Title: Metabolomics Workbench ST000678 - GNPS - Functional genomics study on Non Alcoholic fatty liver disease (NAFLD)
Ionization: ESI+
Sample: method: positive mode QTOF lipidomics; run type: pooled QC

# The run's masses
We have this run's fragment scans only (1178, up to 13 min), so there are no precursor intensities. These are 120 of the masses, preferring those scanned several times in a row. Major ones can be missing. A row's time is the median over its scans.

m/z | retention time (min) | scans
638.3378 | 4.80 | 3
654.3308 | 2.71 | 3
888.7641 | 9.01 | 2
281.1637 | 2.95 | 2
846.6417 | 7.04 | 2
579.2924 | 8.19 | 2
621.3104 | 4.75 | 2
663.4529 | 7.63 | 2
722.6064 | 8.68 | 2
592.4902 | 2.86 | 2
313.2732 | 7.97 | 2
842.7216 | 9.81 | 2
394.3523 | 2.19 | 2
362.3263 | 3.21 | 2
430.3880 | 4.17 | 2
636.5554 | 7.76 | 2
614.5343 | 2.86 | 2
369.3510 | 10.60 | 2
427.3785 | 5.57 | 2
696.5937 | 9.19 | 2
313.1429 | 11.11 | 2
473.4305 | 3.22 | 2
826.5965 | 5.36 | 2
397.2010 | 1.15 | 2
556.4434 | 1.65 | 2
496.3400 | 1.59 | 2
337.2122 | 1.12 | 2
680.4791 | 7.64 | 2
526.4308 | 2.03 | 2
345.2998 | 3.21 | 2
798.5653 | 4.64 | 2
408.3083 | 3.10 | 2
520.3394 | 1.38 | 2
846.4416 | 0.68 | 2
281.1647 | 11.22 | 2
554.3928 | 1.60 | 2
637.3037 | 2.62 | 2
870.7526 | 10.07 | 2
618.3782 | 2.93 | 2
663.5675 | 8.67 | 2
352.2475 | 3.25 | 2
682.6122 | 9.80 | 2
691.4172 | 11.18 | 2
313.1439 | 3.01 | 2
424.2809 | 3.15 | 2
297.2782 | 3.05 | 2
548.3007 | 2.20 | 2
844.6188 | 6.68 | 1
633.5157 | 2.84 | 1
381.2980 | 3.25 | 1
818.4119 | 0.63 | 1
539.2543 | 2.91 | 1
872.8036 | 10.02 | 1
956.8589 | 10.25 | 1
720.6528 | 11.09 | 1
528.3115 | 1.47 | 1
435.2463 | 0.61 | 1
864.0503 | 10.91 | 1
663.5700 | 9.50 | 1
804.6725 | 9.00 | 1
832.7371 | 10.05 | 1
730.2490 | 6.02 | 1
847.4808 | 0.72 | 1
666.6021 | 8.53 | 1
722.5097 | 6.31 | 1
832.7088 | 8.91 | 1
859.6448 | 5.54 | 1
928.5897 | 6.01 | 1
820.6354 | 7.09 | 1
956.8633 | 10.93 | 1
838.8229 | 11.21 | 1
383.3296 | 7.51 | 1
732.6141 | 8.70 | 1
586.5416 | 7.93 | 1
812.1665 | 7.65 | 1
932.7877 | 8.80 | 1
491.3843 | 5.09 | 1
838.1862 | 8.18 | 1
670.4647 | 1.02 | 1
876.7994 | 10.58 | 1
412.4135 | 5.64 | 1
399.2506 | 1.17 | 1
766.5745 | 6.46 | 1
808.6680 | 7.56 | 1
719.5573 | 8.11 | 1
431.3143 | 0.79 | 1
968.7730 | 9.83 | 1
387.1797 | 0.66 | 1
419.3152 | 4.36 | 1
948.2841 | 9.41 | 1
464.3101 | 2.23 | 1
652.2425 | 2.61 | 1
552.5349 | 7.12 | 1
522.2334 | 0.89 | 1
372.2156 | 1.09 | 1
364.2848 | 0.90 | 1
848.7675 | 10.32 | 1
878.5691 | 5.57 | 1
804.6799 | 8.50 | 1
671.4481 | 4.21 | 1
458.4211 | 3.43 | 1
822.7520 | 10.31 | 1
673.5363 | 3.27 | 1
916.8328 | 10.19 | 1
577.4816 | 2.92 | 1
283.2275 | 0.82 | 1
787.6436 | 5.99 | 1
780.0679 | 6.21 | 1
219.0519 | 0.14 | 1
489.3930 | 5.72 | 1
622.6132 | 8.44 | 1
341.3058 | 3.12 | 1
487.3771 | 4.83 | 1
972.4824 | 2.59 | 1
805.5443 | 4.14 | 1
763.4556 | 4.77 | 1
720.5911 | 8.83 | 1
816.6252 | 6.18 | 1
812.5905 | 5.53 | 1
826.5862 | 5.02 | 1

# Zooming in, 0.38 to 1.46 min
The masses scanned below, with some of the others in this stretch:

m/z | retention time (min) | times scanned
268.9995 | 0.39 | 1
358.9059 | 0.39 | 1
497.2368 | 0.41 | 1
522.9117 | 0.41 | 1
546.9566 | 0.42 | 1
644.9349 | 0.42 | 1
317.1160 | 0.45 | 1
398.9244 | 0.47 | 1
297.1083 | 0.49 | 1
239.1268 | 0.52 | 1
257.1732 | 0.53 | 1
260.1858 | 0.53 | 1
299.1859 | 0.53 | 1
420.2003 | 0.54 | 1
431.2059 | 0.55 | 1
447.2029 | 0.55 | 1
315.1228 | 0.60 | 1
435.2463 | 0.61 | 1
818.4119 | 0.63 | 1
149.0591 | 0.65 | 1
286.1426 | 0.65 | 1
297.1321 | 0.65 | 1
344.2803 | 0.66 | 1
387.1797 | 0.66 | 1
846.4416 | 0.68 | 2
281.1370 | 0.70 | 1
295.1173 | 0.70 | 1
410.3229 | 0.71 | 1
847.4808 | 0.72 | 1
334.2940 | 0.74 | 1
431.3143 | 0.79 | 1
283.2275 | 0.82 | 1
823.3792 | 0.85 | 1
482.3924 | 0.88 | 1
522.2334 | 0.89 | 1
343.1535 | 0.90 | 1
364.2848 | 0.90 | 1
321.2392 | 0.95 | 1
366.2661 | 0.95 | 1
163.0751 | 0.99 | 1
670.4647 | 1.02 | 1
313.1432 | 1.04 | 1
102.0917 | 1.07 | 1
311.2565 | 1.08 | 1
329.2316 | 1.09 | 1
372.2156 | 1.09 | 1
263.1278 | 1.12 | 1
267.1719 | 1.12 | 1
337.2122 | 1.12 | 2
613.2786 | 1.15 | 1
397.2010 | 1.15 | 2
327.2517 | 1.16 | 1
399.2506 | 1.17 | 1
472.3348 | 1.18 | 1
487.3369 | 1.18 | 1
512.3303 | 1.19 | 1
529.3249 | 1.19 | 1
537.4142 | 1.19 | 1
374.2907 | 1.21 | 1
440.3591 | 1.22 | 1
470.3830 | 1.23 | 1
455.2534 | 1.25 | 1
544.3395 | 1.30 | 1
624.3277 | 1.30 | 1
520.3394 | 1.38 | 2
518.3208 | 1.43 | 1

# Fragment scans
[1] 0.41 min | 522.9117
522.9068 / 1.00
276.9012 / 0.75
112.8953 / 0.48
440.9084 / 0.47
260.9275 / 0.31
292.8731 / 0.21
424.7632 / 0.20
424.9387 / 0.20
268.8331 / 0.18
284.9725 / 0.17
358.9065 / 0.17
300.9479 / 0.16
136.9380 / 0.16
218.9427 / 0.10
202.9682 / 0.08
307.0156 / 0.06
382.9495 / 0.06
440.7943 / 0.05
Likely inorganic or metal-containing ion.

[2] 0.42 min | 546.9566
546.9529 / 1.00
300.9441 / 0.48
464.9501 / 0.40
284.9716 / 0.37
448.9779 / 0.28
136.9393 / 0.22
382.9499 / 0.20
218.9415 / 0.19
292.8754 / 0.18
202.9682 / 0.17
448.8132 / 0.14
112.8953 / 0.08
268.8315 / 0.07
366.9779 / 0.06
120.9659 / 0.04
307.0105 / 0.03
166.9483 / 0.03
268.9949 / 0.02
Likely inorganic or metal-containing ion.

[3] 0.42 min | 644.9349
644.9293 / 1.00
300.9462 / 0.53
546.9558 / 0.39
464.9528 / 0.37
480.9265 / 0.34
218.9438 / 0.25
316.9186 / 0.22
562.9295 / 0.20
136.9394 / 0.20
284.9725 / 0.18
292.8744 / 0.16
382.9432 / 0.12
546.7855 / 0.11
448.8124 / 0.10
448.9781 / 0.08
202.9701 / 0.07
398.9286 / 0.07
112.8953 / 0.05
Likely inorganic or metal-containing ion.

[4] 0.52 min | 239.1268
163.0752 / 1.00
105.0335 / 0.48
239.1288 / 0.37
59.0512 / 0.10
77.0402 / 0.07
Ion C13H19O4+, likely [M+H]+ of C13H18O4; structure open. Likely class: Benzene and substituted derivatives.
Assigned peaks: 105.0335 = C7H5O+; 163.0752 = C10H11O2+ (loss of C3H8O2); 239.1288 = precursor

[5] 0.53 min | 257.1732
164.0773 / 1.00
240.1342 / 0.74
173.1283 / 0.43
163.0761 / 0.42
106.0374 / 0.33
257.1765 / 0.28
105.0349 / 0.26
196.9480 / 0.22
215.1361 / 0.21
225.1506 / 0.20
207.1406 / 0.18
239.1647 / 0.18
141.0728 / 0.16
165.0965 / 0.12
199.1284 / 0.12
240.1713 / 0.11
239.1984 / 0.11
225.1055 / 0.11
No confident formula. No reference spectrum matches.

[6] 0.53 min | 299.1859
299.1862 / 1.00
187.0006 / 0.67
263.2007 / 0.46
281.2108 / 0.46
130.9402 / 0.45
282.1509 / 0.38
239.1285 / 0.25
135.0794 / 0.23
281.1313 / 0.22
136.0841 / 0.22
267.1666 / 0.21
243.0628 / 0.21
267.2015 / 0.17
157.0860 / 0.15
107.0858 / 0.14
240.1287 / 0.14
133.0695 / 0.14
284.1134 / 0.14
Low-mass fragments fit 107.0858 C8H11+. No confident formula. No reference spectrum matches.

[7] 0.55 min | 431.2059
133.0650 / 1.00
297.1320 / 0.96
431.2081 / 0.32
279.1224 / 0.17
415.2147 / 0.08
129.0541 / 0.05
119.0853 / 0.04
Ion C24H31O7+, likely [M+H]+ of C24H30O7; structure open.
Assigned peaks: 119.0853 = C9H11+; 129.0541 = C6H9O3+; 133.0650 = C9H9O+; 279.1224 = C15H19O5+; 297.1320 = C15H21O6+; 431.2081 = precursor

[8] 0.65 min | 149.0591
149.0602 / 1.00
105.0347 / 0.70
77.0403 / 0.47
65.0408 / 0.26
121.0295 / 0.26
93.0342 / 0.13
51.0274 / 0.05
Tentative composition C9H9O2+. The call may need more than this one scan.

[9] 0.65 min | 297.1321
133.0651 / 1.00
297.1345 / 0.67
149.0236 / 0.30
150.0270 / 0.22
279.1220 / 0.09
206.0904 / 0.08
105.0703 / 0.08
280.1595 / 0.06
Ion C15H21O6+, likely [M+H]+ of C15H20O6; structure open. Likely class: Benzene and substituted derivatives.
Assigned peaks: 105.0703 = C8H9+; 133.0651 = C9H9O+; 149.0236 = C8H5O3+; 279.1220 = C15H19O5+ (loss of H2O); 297.1345 = precursor

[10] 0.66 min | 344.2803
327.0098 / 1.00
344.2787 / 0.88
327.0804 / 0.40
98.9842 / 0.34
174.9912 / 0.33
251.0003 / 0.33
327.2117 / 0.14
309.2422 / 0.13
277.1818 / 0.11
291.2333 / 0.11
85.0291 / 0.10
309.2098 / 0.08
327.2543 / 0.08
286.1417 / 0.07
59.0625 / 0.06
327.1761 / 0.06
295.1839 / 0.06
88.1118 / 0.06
Composition C19H38NO4+; not identified further. Much of the strong signal is not assigned to this ion.

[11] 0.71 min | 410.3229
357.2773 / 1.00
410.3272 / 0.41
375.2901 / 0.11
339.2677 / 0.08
[M+NH4]+ of C24H40O4: ChenoDeoxyCholic acid, CC(CCC(=O)O)C1CCC2C3C(O)CC4CC(O)CCC4(C)C3CCC12C, or an isomer much like it. Likely class: Steroids and steroid derivatives.
Assigned peaks: 339.2677 = C24H35O+; 357.2773 = C24H37O2+ (loss of 2 H2O + NH3); 375.2901 = C24H39O3+ (loss of H2O + NH3); 410.3272 = precursor

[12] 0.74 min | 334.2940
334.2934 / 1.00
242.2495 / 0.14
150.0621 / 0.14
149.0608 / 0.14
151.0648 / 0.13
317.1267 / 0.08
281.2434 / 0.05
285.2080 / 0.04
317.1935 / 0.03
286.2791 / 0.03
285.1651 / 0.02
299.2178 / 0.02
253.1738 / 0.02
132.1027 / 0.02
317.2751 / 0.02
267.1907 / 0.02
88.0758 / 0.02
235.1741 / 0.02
Low-mass fragments fit 132.1027 C6H14NO2+, 88.0758 C4H10NO+. No confident formula. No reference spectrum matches.

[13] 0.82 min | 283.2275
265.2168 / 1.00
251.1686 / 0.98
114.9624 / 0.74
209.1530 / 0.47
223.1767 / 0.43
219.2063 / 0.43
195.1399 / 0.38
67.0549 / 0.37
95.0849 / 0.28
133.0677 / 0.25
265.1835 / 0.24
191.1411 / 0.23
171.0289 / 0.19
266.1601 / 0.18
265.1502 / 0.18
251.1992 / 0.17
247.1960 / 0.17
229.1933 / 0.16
Neutral losses: H2O to 265.2168. Low-mass fragments fit 95.0849 C7H11+, 67.0549 C5H7+. No confident formula. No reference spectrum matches.

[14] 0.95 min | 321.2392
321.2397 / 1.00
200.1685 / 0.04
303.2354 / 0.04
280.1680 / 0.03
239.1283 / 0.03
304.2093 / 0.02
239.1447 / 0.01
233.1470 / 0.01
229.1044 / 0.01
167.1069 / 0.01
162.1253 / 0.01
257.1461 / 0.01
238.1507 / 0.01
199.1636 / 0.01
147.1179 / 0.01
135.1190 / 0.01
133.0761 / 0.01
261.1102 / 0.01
Composition C18H34NaO3+; not identified further. This ion alone may not settle the call.

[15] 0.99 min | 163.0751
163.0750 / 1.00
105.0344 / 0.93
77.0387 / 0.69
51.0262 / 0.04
Composition C10H11O2+; not identified further.
Assigned peaks: 77.0387 = C6H5+ (loss of C4H6O2); 105.0344 = C7H5O+ (loss of C3H6O); 163.0750 = precursor
Ranked candidates: Allyl benzoate, C=CCOC(=O)c1ccccc1 as [M+H]+: 17%; Benzoylacetone, CC(=O)CC(=O)c1ccccc1 as [M+H]+: 7%; cyclopropyl benzoate, O=C(OC1CC1)c1ccccc1 as [M+H]+: 4%; 3-hydroxypropyl benzoate, O=C(OCCCO)c1ccccc1 as [M+H-H2O]+: 3%; 2-hydroxypropyl benzoate, CC(O)COC(=O)c1ccccc1 as [M+H-H2O]+: 3%; something else: 66%

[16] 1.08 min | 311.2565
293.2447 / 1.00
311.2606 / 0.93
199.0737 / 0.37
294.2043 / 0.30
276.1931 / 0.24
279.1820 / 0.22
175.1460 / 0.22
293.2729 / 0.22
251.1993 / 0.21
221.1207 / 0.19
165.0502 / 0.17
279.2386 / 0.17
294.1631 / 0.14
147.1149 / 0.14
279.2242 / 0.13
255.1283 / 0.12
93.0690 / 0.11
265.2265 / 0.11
Low-mass fragments fit 93.0690 C7H9+. No confident formula. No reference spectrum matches.

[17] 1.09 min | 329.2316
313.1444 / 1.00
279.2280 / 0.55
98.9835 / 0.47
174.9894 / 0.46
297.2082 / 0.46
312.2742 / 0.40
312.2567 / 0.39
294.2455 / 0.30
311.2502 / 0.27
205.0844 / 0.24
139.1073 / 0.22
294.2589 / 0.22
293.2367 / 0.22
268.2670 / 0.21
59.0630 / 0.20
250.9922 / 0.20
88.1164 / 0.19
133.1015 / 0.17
Tentative composition C18H33O5+. The call may need more than this one scan.

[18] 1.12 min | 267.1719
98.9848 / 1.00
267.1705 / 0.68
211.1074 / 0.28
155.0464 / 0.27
Formula candidates: C12H28O4P+, score 0.30. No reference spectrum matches.

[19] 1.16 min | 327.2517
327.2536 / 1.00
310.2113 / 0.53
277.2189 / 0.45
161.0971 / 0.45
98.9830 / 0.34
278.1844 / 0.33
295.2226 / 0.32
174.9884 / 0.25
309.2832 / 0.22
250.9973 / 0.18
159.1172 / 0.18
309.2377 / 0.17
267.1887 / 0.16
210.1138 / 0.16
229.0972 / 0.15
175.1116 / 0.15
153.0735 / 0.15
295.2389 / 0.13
Tentative composition C19H35O4+.

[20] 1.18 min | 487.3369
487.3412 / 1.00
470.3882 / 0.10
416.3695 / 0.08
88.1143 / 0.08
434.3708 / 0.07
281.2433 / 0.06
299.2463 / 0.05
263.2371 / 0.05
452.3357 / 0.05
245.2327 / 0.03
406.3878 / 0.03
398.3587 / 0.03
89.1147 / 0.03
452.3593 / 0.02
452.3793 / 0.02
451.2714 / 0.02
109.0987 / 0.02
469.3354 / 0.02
No confident formula. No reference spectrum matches.

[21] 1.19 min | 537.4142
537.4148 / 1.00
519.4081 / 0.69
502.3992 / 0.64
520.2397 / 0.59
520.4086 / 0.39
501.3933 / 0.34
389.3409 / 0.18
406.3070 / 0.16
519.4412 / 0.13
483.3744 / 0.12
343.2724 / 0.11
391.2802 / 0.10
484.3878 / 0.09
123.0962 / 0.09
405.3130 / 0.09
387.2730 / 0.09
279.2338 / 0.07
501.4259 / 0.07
Neutral losses: 2 H2O to 501.3933. No confident formula. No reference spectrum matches.

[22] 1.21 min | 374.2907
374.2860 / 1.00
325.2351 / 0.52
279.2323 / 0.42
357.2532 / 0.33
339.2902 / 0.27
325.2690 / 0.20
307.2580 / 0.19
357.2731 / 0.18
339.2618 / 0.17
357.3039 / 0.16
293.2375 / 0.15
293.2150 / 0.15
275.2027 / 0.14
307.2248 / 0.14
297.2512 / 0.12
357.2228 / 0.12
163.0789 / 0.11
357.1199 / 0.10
No confident formula. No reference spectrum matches.

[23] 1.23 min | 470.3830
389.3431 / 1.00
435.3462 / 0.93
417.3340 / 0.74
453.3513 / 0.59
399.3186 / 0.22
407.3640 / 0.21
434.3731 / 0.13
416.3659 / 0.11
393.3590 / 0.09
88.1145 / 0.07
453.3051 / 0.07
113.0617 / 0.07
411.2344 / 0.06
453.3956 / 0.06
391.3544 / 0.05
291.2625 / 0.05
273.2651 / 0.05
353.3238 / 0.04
Neutral losses: H2O + NH3 to 435.3462. Formula candidates: C27H52NO5+, score 0.67. If C27H52NO5+: fragment formulas: 435.3462 C27H47O4+, 417.3340 C27H45O3+, 391.3544 C26H47O2+, 389.3431 C26H45O2+. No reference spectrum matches.

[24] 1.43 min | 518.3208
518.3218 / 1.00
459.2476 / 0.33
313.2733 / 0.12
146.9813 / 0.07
A weak lead: LPC 16:0, C24H50NO7P, [M+Na]+.
Assigned peaks: 146.9813 = C2H5NaO4P+; 313.2733 = C19H37O3+; 459.2476 = C21H41NaO7P+ (loss of C3H9N); 518.3218 = precursor

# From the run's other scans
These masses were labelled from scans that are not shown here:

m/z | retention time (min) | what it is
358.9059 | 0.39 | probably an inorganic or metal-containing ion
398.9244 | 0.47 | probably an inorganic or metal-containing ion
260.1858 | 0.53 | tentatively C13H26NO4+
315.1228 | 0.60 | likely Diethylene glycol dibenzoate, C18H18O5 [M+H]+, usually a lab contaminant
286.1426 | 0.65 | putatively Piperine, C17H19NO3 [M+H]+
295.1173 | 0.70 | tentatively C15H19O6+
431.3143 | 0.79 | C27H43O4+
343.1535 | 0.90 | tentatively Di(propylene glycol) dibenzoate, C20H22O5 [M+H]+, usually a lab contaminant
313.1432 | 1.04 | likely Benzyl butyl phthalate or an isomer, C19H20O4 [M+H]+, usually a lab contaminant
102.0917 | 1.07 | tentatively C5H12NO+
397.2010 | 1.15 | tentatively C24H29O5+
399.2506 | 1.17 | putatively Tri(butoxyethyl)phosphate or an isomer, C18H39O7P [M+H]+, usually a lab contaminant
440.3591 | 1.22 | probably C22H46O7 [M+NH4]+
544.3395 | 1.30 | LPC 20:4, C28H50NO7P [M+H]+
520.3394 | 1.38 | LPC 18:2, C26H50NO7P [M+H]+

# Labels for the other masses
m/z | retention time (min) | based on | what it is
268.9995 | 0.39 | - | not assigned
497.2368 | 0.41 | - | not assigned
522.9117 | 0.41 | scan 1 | probably an inorganic or metal-containing ion
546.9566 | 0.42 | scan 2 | probably an inorganic or metal-containing ion
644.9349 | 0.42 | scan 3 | probably an inorganic or metal-containing ion
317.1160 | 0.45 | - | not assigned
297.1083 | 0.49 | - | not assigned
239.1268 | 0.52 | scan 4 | probably C13H18O4 [M+H]+
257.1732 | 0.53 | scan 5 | not assigned
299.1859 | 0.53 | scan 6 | not assigned
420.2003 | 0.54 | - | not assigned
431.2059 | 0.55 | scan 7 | probably C24H30O7 [M+H]+
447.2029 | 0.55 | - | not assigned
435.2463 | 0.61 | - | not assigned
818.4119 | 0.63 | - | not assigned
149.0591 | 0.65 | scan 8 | tentatively C9H9O2+
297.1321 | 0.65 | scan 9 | probably C15H20O6 [M+H]+
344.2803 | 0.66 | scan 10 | probably C19H38NO4+ (the spectrum may be mixed)
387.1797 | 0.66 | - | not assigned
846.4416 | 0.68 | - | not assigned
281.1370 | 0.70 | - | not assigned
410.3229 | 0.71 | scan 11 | ChenoDeoxyCholic acid or an isomer, C24H40O4 [M+NH4]+
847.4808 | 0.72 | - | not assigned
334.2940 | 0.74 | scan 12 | not assigned
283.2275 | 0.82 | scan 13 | not assigned
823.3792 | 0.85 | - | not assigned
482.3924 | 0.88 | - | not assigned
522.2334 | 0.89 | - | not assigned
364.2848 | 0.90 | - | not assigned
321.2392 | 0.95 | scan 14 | probably C18H34NaO3+
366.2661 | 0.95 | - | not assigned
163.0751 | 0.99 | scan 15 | C10H11O2+
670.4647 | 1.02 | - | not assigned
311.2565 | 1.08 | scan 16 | not assigned
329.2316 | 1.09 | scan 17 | tentatively C18H33O5+
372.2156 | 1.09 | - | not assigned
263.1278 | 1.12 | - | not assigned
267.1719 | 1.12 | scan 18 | not assigned
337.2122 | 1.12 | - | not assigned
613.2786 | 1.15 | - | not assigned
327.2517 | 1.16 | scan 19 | tentatively C19H35O4+
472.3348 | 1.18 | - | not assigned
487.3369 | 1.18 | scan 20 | not assigned
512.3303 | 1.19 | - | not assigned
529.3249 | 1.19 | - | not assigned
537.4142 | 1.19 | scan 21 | not assigned
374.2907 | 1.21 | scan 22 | not assigned
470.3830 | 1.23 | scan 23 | not assigned
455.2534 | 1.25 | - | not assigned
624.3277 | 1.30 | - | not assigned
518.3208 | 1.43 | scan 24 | tentatively LPC 16:0, C24H50NO7P [M+Na]+